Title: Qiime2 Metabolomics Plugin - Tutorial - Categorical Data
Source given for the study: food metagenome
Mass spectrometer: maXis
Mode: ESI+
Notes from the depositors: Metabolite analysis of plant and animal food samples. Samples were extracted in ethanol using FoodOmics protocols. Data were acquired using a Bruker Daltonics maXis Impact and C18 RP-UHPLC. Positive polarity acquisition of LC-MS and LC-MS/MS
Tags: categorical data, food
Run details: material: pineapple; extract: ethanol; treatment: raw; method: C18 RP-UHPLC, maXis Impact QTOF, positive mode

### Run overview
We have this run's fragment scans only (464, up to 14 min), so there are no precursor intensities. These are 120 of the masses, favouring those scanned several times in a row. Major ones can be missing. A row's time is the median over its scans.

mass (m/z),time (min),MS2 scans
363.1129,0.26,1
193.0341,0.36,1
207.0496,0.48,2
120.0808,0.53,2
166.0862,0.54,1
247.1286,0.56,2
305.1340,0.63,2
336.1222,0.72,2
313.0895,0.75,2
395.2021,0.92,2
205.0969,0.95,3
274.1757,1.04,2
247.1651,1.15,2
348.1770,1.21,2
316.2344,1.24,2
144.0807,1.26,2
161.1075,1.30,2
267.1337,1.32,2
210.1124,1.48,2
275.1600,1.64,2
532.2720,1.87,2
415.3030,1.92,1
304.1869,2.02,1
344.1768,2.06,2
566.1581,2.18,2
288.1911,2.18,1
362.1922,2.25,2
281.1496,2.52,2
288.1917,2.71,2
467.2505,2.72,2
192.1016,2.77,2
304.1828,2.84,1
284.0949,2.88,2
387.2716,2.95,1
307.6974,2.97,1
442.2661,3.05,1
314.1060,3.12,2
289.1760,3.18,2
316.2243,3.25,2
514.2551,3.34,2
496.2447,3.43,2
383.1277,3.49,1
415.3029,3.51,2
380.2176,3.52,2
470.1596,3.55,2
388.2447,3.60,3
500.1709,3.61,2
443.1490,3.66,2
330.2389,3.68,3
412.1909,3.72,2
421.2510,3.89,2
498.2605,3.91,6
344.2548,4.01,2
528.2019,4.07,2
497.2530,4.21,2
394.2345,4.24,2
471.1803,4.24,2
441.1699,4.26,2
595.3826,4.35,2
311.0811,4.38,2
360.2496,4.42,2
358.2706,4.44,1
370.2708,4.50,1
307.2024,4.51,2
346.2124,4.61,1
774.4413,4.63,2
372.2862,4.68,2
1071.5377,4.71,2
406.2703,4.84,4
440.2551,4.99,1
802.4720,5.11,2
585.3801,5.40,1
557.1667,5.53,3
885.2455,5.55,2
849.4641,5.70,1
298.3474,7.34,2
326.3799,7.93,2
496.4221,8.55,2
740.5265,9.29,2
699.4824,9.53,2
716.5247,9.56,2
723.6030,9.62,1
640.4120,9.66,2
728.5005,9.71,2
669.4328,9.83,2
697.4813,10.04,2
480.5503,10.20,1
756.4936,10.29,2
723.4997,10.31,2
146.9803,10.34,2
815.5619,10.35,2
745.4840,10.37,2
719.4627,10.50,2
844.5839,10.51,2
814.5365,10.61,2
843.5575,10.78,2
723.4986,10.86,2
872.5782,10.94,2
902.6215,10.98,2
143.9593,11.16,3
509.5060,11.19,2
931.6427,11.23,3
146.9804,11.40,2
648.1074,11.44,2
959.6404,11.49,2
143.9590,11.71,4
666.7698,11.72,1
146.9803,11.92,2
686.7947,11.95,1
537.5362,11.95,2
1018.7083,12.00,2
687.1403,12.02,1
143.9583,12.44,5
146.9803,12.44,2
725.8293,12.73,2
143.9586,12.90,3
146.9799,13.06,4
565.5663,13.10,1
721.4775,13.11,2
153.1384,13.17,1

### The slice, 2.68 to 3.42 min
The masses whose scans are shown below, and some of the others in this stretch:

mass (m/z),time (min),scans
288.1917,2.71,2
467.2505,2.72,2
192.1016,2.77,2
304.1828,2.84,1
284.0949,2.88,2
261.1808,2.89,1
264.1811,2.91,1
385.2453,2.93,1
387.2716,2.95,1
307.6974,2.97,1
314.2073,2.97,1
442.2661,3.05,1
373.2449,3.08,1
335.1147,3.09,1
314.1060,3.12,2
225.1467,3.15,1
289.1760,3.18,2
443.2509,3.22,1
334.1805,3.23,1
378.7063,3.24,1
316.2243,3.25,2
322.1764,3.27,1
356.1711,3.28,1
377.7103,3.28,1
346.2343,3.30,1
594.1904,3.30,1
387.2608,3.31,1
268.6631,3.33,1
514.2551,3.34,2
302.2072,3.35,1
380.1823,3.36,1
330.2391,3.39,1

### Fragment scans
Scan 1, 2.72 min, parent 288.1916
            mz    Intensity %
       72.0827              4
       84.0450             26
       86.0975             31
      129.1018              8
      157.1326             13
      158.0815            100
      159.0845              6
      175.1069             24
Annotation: Tentative composition C13H26N3O4+. The call may need more than this one scan.
Peak formulas, by exact mass: 84.0450: C4H6NO+ | 129.1018: C6H13N2O+ | 158.0815: C7H12NO3+ | 175.1069: C7H15N2O3+

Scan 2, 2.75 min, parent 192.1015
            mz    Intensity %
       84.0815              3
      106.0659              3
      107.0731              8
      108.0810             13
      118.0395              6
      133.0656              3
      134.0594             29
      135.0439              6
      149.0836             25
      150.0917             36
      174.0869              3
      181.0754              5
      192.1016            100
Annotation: Ion formula C11H14NO2+; adduct and structure open.
Peak formulas, by exact mass: 84.0815: C5H10N+ | 106.0659: C7H8N+ (loss of C4H6O2) | 107.0731: C7H9N+• | 108.0810: C7H10N+ (loss of C4H4O2) | 133.0656: C9H9O+ (loss of C2H5NO) | 134.0594: C8H8NO+ (loss of C3H6O) | 135.0439: C8H7O2+ (loss of C3H7N) | 149.0836: C9H11NO+• | 150.0917: C9H12NO+ (loss of C2H2O) | 192.1016: precursor

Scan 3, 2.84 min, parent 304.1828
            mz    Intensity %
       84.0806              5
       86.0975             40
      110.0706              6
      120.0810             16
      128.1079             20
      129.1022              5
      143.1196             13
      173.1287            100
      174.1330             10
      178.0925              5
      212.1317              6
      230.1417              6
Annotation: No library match. No formula scored well. By mass alone: 120.0810 C8H10N+. Commonly read as 120.0810 (phenylalanine immonium), though other structures fit.

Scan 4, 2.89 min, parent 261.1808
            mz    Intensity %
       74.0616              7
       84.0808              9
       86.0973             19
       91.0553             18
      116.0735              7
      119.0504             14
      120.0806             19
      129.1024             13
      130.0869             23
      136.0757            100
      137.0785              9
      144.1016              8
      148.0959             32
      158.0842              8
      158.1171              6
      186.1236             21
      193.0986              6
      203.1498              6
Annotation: Likely formula C12H24N2O4 ([M+H]+, ion C12H25N2O4+). Class: Carboxylic acids and derivatives.
Peak formulas, by exact mass: 84.0808: C5H10N+ | 86.0973: C5H12N+ | 91.0553: C7H7+ | 120.0806: C8H10N+ | 129.1024: C6H13N2O+ | 130.0869: C6H12NO2+ | 136.0757: C8H10NO+ | 144.1016: C7H14NO2+ | 148.0959: C6H14NO3+ | 158.1171: C8H16NO2+

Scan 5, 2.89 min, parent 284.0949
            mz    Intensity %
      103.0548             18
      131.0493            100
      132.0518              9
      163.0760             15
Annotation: Ion formula C13H18NO4S+; adduct and structure open. Class: Carboxylic acids and derivatives.
Peak formulas, by exact mass: 103.0548: C8H7+ | 131.0493: C9H7O+ | 163.0760: C10H11O2+

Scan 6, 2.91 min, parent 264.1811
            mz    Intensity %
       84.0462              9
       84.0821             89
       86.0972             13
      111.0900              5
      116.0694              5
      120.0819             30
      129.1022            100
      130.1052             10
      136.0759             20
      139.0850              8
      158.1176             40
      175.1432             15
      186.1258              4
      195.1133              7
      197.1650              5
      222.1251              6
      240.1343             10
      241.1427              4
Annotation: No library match. No formula scored well. By mass alone: 158.1176 C8H16NO2+, 129.1022 C6H13N2O+.

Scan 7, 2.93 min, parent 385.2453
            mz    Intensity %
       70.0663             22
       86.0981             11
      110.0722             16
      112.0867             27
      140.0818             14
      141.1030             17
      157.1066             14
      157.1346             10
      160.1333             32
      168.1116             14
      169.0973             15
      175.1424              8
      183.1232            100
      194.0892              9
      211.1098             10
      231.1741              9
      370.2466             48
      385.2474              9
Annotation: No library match. No formula scored well. By mass alone: 169.0973 C8H13N2O2+, 160.1333 C8H18NO2+, 140.0818 C6H10N3O+, 112.0867 C5H10N3+.

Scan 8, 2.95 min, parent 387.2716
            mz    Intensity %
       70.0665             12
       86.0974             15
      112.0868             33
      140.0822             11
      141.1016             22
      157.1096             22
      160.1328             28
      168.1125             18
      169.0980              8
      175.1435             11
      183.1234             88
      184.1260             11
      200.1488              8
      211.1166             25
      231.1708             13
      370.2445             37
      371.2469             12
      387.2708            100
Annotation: Tentative composition C17H35N6O4+.
Peak formulas, by exact mass: 86.0974: C5H12N+ | 112.0868: C5H10N3+ | 140.0822: C6H10N3O+ | 141.1016: C7H13N2O+ | 160.1328: C8H18NO2+ | 168.1125: C8H14N3O+ | 169.0980: C8H13N2O2+ | 175.1435: C8H19N2O2+ | 183.1234: C8H15N4O+ | 231.1708: C11H23N2O3+ | 370.2445: C17H32N5O4+ (loss of NH3) | 387.2708: precursor

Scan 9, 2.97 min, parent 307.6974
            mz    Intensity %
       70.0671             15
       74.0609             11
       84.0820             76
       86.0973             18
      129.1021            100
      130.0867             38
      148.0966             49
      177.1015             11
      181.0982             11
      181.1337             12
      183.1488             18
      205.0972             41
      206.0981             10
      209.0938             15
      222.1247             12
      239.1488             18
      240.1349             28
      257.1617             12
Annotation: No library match. No formula scored well.

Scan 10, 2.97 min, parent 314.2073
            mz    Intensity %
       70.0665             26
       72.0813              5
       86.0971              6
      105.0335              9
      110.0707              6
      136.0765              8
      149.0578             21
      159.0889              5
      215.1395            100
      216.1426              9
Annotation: Likely formula C15H27N3O4 ([M+H]+, ion C15H28N3O4+).
Ranked candidates for C15H27N3O4 [M+H]+: 19% Val-Val-Pro, CC(C)C(N)C(=O)NC(C(=O)N1CCCC1C(=O)O)C(C)C | 14% Val-Pro-Val, CC(C)C(N)C(=O)N1CCCC1C(=O)NC(C(=O)O)C(C)C | 5% Pro-Val-Val, CC(C)C(NC(=O)C(NC(=O)C1CCCN1)C(C)C)C(=O)O | 62% not listed
Peak formulas, by exact mass: 72.0813: C4H10N+ | 86.0971: C5H12N+ | 105.0335: C7H5O+ | 110.0707: C5H8N3+ | 136.0765: C8H10NO+ | 149.0578: C7H7N3O+• | 215.1395: C10H19N2O3+ (loss of C5H9NO)

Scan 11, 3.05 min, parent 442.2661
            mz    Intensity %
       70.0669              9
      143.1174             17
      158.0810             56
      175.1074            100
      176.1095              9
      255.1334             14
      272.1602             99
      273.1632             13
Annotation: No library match. No formula scored well. By mass alone: 158.0810 C7H12NO3+.

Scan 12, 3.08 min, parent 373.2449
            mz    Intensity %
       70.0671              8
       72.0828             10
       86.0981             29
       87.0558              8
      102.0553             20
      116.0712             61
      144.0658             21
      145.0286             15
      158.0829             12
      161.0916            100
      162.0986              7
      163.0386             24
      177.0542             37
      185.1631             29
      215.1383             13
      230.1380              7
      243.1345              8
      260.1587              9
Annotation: Likely formula C17H32N4O5 ([M+H]+, ion C17H33N4O5+).
Peak formulas, by exact mass: 87.0558: C3H7N2O+ | 102.0553: C4H8NO2+ | 116.0712: C5H10NO2+ | 144.0658: C6H10NO3+ | 145.0286: C9H5O2+ | 161.0916: C6H13N2O3+ | 163.0386: C9H7O3+ | 177.0542: C10H9O3+ | 215.1383: C10H19N2O3+ | 230.1380: C11H20NO4+ | 243.1345: C11H19N2O4+

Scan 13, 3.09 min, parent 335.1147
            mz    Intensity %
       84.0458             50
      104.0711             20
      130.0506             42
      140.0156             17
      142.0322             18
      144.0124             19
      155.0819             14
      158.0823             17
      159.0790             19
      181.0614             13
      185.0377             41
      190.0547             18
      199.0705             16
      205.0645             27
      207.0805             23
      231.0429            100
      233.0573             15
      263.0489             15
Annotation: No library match. No formula scored well. By mass alone: 155.0819 C7H11N2O2+, 130.0506 C5H8NO3+, 104.0711 C4H10NO2+.

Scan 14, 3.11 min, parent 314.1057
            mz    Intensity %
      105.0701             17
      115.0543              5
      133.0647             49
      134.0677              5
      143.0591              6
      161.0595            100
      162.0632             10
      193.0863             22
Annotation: Ion formula C14H20NO5S+; adduct and structure open.
Peak formulas, by exact mass: 105.0701: C8H9+ | 115.0543: C9H7+ | 133.0647: C9H9O+ | 161.0595: C10H9O2+ | 193.0863: C11H13O3+

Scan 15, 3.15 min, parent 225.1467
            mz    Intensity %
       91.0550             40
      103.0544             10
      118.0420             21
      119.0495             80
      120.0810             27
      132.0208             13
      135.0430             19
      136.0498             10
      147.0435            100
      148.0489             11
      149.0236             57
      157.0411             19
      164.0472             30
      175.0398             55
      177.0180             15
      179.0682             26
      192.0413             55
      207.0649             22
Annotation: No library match. No formula scored well.

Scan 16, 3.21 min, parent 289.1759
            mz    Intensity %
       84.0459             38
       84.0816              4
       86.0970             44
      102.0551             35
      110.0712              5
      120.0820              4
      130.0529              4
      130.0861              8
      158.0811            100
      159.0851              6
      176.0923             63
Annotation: Likely formula C13H24N2O5 ([M+H]+, ion C13H25N2O5+). Class: Carboxylic acids and derivatives.
Ranked candidates for C13H24N2O5 [M+H]+: 13% CCOC(=O)C(CCC(=O)O)NC(=O)C(N)C(C)CC (in silico) | 87% not listed
Peak formulas, by exact mass: 84.0816: C5H10N+ | 86.0970: C5H12N+ | 102.0551: C4H8NO2+ | 130.0861: C6H12NO2+ | 158.0811: C7H12NO3+ | 176.0923: C7H14NO4+

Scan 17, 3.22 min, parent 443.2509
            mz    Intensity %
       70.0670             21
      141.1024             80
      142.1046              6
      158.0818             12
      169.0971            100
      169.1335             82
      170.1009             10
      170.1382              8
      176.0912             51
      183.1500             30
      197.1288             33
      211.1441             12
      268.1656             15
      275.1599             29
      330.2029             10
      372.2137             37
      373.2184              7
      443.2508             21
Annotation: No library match. No formula scored well. By mass alone: 169.1335 C9H17N2O+, 169.0971 C8H13N2O2+, 158.0818 C7H12NO3+, 141.1024 C7H13N2O+.

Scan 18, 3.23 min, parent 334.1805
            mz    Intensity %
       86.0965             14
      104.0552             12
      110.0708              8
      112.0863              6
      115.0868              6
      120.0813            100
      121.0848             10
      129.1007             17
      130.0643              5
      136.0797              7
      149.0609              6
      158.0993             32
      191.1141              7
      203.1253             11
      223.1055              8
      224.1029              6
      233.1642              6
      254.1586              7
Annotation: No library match. No formula scored well. By mass alone: 120.0813 C8H10N+, 115.0868 C5H11N2O+, 110.0708 C5H8N3+, 86.0965 C5H12N+. Commonly read as 120.0813 (phenylalanine immonium), though other structures fit.

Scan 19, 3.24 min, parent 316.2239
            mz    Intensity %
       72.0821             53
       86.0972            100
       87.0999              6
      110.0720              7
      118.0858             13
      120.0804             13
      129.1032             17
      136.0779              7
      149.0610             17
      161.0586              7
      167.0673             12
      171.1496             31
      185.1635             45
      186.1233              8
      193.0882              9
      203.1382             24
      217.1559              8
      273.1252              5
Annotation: Tentative composition C15H30N3O4+.
Peak formulas, by exact mass: 86.0972: C5H12N+ | 110.0720: C5H8N3+ | 118.0858: C5H12NO2+ | 120.0804: C8H10N+ | 129.1032: C6H13N2O+ | 171.1496: C9H19N2O+ | 186.1233: C8H16N3O2+ | 203.1382: C9H19N2O3+

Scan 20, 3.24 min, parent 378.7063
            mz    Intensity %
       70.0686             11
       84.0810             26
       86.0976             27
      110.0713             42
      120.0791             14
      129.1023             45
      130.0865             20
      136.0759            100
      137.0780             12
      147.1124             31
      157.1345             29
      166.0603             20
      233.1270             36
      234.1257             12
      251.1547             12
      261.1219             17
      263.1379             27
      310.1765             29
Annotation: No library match. No formula scored well. By mass alone: 147.1124 C6H15N2O2+, 136.0759 C8H10NO+, 130.0865 C6H12NO2+, 129.1023 C6H13N2O+, 110.0713 C5H8N3+, 84.0810 C5H10N+. Commonly read as 136.0759 (tyrosine immonium), 110.0713 (histidine immonium), 84.0810 (lysine or pipecolate immonium), though other structures fit.

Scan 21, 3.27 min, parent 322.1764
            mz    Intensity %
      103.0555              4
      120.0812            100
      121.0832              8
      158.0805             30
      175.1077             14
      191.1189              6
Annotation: Likely formula C16H23N3O4 ([M+H]+, ion C16H24N3O4+).
Ranked candidates for C16H23N3O4 [M+H]+: 10% CC(=O)NCCCC(NC(=O)C(N)Cc1ccccc1)C(=O)O | 5% Phe-Gly-Val, CC(C)C(NC(=O)CNC(=O)C(N)Cc1ccccc1)C(=O)O | 5% CCNC(=O)CCC(NC(=O)C(N)Cc1ccccc1)C(=O)O | 80% not listed
Peak formulas, by exact mass: 120.0812: C8H10N+ | 158.0805: C7H12NO3+ | 175.1077: C7H15N2O3+ | 191.1189: C11H15N2O+

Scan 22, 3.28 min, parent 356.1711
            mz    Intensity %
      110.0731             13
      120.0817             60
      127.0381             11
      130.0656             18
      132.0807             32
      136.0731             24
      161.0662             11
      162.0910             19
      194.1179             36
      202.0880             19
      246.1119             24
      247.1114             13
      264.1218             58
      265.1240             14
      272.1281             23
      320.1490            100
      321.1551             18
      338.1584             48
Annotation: Likely formula C17H25NO7 ([M+H]+, ion C17H26NO7+).
Peak formulas, by exact mass: 120.0817: C8H10N+ | 127.0381: C6H7O3+ | 130.0656: C9H8N+ | 132.0807: C9H10N+ | 162.0910: C10H12NO+ | 194.1179: C11H16NO2+ | 246.1119: C14H16NO3+ | 272.1281: C16H18NO3+ | 320.1490: C17H22NO5+ (loss of 2 H2O)

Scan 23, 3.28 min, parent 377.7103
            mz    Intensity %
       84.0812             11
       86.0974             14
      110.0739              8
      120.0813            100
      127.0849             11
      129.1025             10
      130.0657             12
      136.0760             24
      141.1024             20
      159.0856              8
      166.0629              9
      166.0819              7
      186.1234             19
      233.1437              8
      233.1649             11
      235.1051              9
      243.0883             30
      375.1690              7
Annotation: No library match. No formula scored well. By mass alone: 141.1024 C7H13N2O+, 136.0760 C8H10NO+, 130.0657 C9H8N+, 129.1025 C6H13N2O+, 120.0813 C8H10N+, 84.0812 C5H10N+. Commonly read as 136.0760 (tyrosine immonium), 120.0813 (phenylalanine immonium), though other structures fit.

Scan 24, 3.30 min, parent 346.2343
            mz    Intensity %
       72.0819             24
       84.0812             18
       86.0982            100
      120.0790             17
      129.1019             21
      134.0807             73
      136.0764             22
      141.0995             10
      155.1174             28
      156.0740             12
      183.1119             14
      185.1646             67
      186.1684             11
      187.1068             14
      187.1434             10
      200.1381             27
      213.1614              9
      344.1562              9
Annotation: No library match. No formula scored well. By mass alone: 136.0764 C8H10NO+, 134.0807 C5H12NO3+, 84.0812 C5H10N+. Commonly read as 136.0764 (tyrosine immonium), 84.0812 (lysine or pipecolate immonium), though other structures fit.

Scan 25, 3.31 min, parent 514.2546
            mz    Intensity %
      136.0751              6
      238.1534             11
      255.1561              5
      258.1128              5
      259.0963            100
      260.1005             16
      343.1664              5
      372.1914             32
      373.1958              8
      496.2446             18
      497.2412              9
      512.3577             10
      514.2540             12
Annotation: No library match. Ranked ion formulas (unconfirmed): C27H36N3O7+ 0.64. The first would be C27H35N3O7 as [M+H]+. If C27H36N3O7+: peaks explained: 496.2446 C27H34N3O6+, 372.1914 C20H26N3O4+, 343.1664 C19H23N2O4+, 259.0963 C15H15O4+, 258.1128 C15H16NO3+, 255.1561 C9H23N2O6+, 136.0751 C8H10NO+. Precursor loses H2O to 496.2446.

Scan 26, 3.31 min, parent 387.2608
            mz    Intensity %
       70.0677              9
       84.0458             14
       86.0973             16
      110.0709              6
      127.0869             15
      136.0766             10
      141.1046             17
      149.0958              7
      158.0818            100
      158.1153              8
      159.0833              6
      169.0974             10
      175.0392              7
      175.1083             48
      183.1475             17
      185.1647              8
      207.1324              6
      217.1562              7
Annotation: Likely formula C18H34N4O5 ([M+H]+, ion C18H35N4O5+).
Peak formulas, by exact mass: 86.0973: C5H12N+ | 110.0709: C5H8N3+ | 127.0869: C6H11N2O+ | 136.0766: C8H10NO+ | 149.0958: C10H13O+ | 158.0818: C7H12NO3+ | 169.0974: C8H13N2O2+ | 175.0392: C10H7O3+ | 175.1083: C7H15N2O3+ | 185.1647: C10H21N2O+

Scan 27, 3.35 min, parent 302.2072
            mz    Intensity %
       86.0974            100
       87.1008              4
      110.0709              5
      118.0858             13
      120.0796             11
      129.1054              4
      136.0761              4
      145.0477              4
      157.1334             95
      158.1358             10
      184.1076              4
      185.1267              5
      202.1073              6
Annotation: Tentative composition C14H28N3O4+. The call may need more than this one scan.
Peak formulas, by exact mass: 86.0974: C5H12N+ | 110.0709: C5H8N3+ | 118.0858: C5H12NO2+ | 136.0761: C8H10NO+ | 157.1334: C8H17N2O+ | 184.1076: C8H14N3O2+ | 202.1073: C9H16NO4+

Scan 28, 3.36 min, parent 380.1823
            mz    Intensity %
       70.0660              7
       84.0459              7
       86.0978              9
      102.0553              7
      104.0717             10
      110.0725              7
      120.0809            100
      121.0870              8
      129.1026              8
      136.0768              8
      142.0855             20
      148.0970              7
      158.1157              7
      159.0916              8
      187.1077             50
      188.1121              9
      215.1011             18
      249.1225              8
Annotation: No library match. No formula scored well. By mass alone: 159.0916 C10H11N2+, 148.0970 C6H14NO3+, 129.1026 C6H13N2O+, 120.0809 C8H10N+, 102.0553 C4H8NO2+. Commonly read as 120.0809 (phenylalanine immonium), though other structures fit.

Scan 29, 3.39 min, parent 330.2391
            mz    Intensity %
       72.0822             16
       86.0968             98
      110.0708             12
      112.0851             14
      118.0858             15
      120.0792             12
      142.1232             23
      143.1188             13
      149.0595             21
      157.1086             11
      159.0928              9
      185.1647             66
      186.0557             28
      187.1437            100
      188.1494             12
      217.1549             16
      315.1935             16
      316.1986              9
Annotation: Likely formula C16H31N3O4 ([M+H]+, ion C16H32N3O4+).
Ranked candidates for C16H31N3O4 [M+H]+: 8% Ile-Val-Val, CCC(C)C(N)C(=O)NC(C(=O)NC(C(=O)O)C(C)C)C(C)C | 5% Leu-Val-Val, CC(C)CC(N)C(=O)NC(C(=O)NC(C(=O)O)C(C)C)C(C)C | 87% not listed
Peak formulas, by exact mass: 86.0968: C5H12N+ | 110.0708: C5H8N3+ | 118.0858: C5H12NO2+ | 142.1232: C8H16NO+ | 143.1188: C7H15N2O+ | 149.0595: C9H9O2+ | 159.0928: C10H11N2+ | 185.1647: C10H21N2O+ | 187.1437: C9H19N2O2+ | 217.1549: C10H21N2O3+

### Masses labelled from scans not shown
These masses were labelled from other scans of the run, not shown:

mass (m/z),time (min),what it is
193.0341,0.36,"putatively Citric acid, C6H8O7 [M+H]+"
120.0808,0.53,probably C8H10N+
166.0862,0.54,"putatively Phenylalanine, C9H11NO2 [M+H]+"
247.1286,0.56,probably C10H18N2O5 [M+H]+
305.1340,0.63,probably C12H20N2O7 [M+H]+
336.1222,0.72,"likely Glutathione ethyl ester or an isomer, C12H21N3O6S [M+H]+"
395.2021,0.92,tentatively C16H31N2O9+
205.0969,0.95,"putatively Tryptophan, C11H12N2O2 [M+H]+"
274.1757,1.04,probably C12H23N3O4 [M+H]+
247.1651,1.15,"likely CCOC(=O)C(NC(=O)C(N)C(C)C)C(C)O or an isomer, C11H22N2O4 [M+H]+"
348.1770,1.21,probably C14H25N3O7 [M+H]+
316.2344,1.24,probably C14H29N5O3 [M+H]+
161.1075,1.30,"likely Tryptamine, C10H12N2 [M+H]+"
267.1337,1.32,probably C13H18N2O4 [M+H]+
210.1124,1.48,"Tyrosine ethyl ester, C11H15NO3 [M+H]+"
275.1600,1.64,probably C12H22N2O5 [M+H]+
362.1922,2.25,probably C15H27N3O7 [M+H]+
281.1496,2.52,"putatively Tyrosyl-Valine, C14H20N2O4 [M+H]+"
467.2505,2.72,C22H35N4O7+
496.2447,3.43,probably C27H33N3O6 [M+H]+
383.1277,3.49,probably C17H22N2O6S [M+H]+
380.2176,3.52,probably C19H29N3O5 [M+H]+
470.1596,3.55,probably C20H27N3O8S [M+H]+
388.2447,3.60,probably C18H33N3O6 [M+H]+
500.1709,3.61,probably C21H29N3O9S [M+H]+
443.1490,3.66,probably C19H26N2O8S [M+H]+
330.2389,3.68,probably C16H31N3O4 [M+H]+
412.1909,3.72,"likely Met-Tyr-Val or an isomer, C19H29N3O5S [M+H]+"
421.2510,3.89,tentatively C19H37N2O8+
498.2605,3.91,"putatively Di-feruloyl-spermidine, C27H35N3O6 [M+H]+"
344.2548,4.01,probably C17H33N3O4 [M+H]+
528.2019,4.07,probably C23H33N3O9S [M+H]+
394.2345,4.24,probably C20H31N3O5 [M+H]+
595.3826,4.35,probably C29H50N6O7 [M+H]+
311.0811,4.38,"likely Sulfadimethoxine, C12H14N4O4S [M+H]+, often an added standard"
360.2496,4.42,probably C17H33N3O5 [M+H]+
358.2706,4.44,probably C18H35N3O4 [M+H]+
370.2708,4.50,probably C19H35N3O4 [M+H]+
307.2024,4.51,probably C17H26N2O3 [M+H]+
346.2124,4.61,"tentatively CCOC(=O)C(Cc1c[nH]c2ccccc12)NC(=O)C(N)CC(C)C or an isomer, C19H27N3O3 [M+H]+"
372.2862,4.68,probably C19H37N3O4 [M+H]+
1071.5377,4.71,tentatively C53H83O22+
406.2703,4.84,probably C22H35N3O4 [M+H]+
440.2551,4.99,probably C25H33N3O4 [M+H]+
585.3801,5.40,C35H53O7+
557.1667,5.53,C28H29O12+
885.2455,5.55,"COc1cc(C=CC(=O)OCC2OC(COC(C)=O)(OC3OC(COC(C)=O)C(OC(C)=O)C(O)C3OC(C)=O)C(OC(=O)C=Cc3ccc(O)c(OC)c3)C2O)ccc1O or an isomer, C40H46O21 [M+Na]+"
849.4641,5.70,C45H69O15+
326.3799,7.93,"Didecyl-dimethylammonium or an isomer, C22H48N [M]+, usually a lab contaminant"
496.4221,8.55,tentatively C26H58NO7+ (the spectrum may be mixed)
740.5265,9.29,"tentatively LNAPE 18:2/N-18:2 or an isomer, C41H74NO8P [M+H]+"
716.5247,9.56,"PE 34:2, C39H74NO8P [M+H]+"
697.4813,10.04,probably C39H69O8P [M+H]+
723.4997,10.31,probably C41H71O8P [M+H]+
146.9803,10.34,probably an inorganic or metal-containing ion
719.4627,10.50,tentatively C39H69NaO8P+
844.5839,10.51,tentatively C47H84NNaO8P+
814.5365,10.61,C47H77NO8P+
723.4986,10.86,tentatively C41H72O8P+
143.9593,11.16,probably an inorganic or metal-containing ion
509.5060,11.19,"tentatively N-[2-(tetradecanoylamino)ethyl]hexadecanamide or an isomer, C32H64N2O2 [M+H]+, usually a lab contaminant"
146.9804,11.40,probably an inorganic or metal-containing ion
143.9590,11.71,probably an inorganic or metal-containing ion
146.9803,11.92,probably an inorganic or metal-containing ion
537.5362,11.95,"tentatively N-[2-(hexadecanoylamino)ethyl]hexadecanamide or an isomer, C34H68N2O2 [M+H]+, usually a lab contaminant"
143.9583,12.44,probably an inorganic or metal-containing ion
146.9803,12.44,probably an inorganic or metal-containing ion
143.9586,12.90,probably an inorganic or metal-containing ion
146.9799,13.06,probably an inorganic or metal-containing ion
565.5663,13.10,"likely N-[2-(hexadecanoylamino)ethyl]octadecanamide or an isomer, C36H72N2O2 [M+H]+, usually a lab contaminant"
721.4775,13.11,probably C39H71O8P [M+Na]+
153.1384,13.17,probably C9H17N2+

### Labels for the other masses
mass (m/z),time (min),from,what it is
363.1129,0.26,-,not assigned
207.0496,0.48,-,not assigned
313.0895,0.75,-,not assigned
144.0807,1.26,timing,probably [M+H-NH3]+ of the molecule that gives 161.1075 (likely Tryptamine)
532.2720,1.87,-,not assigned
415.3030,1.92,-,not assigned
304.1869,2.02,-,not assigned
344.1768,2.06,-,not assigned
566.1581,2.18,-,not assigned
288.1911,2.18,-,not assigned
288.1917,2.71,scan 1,tentatively C13H26N3O4+
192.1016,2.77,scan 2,C11H14NO2+
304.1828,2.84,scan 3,not assigned
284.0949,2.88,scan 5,C13H18NO4S+
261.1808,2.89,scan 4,probably C12H24N2O4 [M+H]+
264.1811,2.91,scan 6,not assigned
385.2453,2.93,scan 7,not assigned
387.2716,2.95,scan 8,tentatively C17H35N6O4+
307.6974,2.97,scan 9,not assigned
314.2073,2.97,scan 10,probably C15H27N3O4 [M+H]+
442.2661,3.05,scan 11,not assigned
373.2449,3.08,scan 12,probably C17H32N4O5 [M+H]+
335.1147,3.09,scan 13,not assigned
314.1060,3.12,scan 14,C14H20NO5S+
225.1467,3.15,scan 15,not assigned
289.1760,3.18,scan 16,probably C13H24N2O5 [M+H]+
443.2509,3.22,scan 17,not assigned
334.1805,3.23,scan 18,not assigned
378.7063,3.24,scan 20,not assigned
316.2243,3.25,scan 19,tentatively C15H30N3O4+
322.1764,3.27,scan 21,probably C16H23N3O4 [M+H]+
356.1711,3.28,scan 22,probably C17H25NO7 [M+H]+
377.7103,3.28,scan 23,not assigned
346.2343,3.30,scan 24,not assigned
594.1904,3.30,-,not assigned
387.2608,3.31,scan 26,probably C18H34N4O5 [M+H]+
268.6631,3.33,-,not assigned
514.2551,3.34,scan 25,not assigned
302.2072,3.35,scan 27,tentatively C14H28N3O4+
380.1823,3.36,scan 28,not assigned
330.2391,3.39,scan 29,probably C16H31N3O4 [M+H]+
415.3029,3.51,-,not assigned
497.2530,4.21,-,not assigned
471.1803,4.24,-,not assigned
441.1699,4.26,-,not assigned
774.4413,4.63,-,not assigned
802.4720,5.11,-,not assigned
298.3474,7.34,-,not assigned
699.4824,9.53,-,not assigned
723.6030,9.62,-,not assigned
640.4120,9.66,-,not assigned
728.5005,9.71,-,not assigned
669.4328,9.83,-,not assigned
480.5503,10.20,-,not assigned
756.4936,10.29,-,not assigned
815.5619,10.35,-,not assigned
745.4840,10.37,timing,probably [M+Na]+ of the molecule that gives 723.4997 (C41H71O8P)
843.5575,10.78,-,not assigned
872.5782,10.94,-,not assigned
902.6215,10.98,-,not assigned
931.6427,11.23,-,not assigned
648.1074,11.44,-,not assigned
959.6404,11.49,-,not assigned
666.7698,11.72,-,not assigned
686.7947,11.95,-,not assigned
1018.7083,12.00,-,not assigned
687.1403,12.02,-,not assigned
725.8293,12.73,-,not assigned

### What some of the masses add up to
- At 1.30 min, 2 masses probably come from one molecule, likely Tryptamine (C10H12N2): 161.1075 [M+H]+ and 144.0807 [M+H-NH3]+.
- At 10.31 min, 2 masses probably come from one molecule, C41H71O8P: 723.4997 [M+H]+ and 745.4840 [M+Na]+.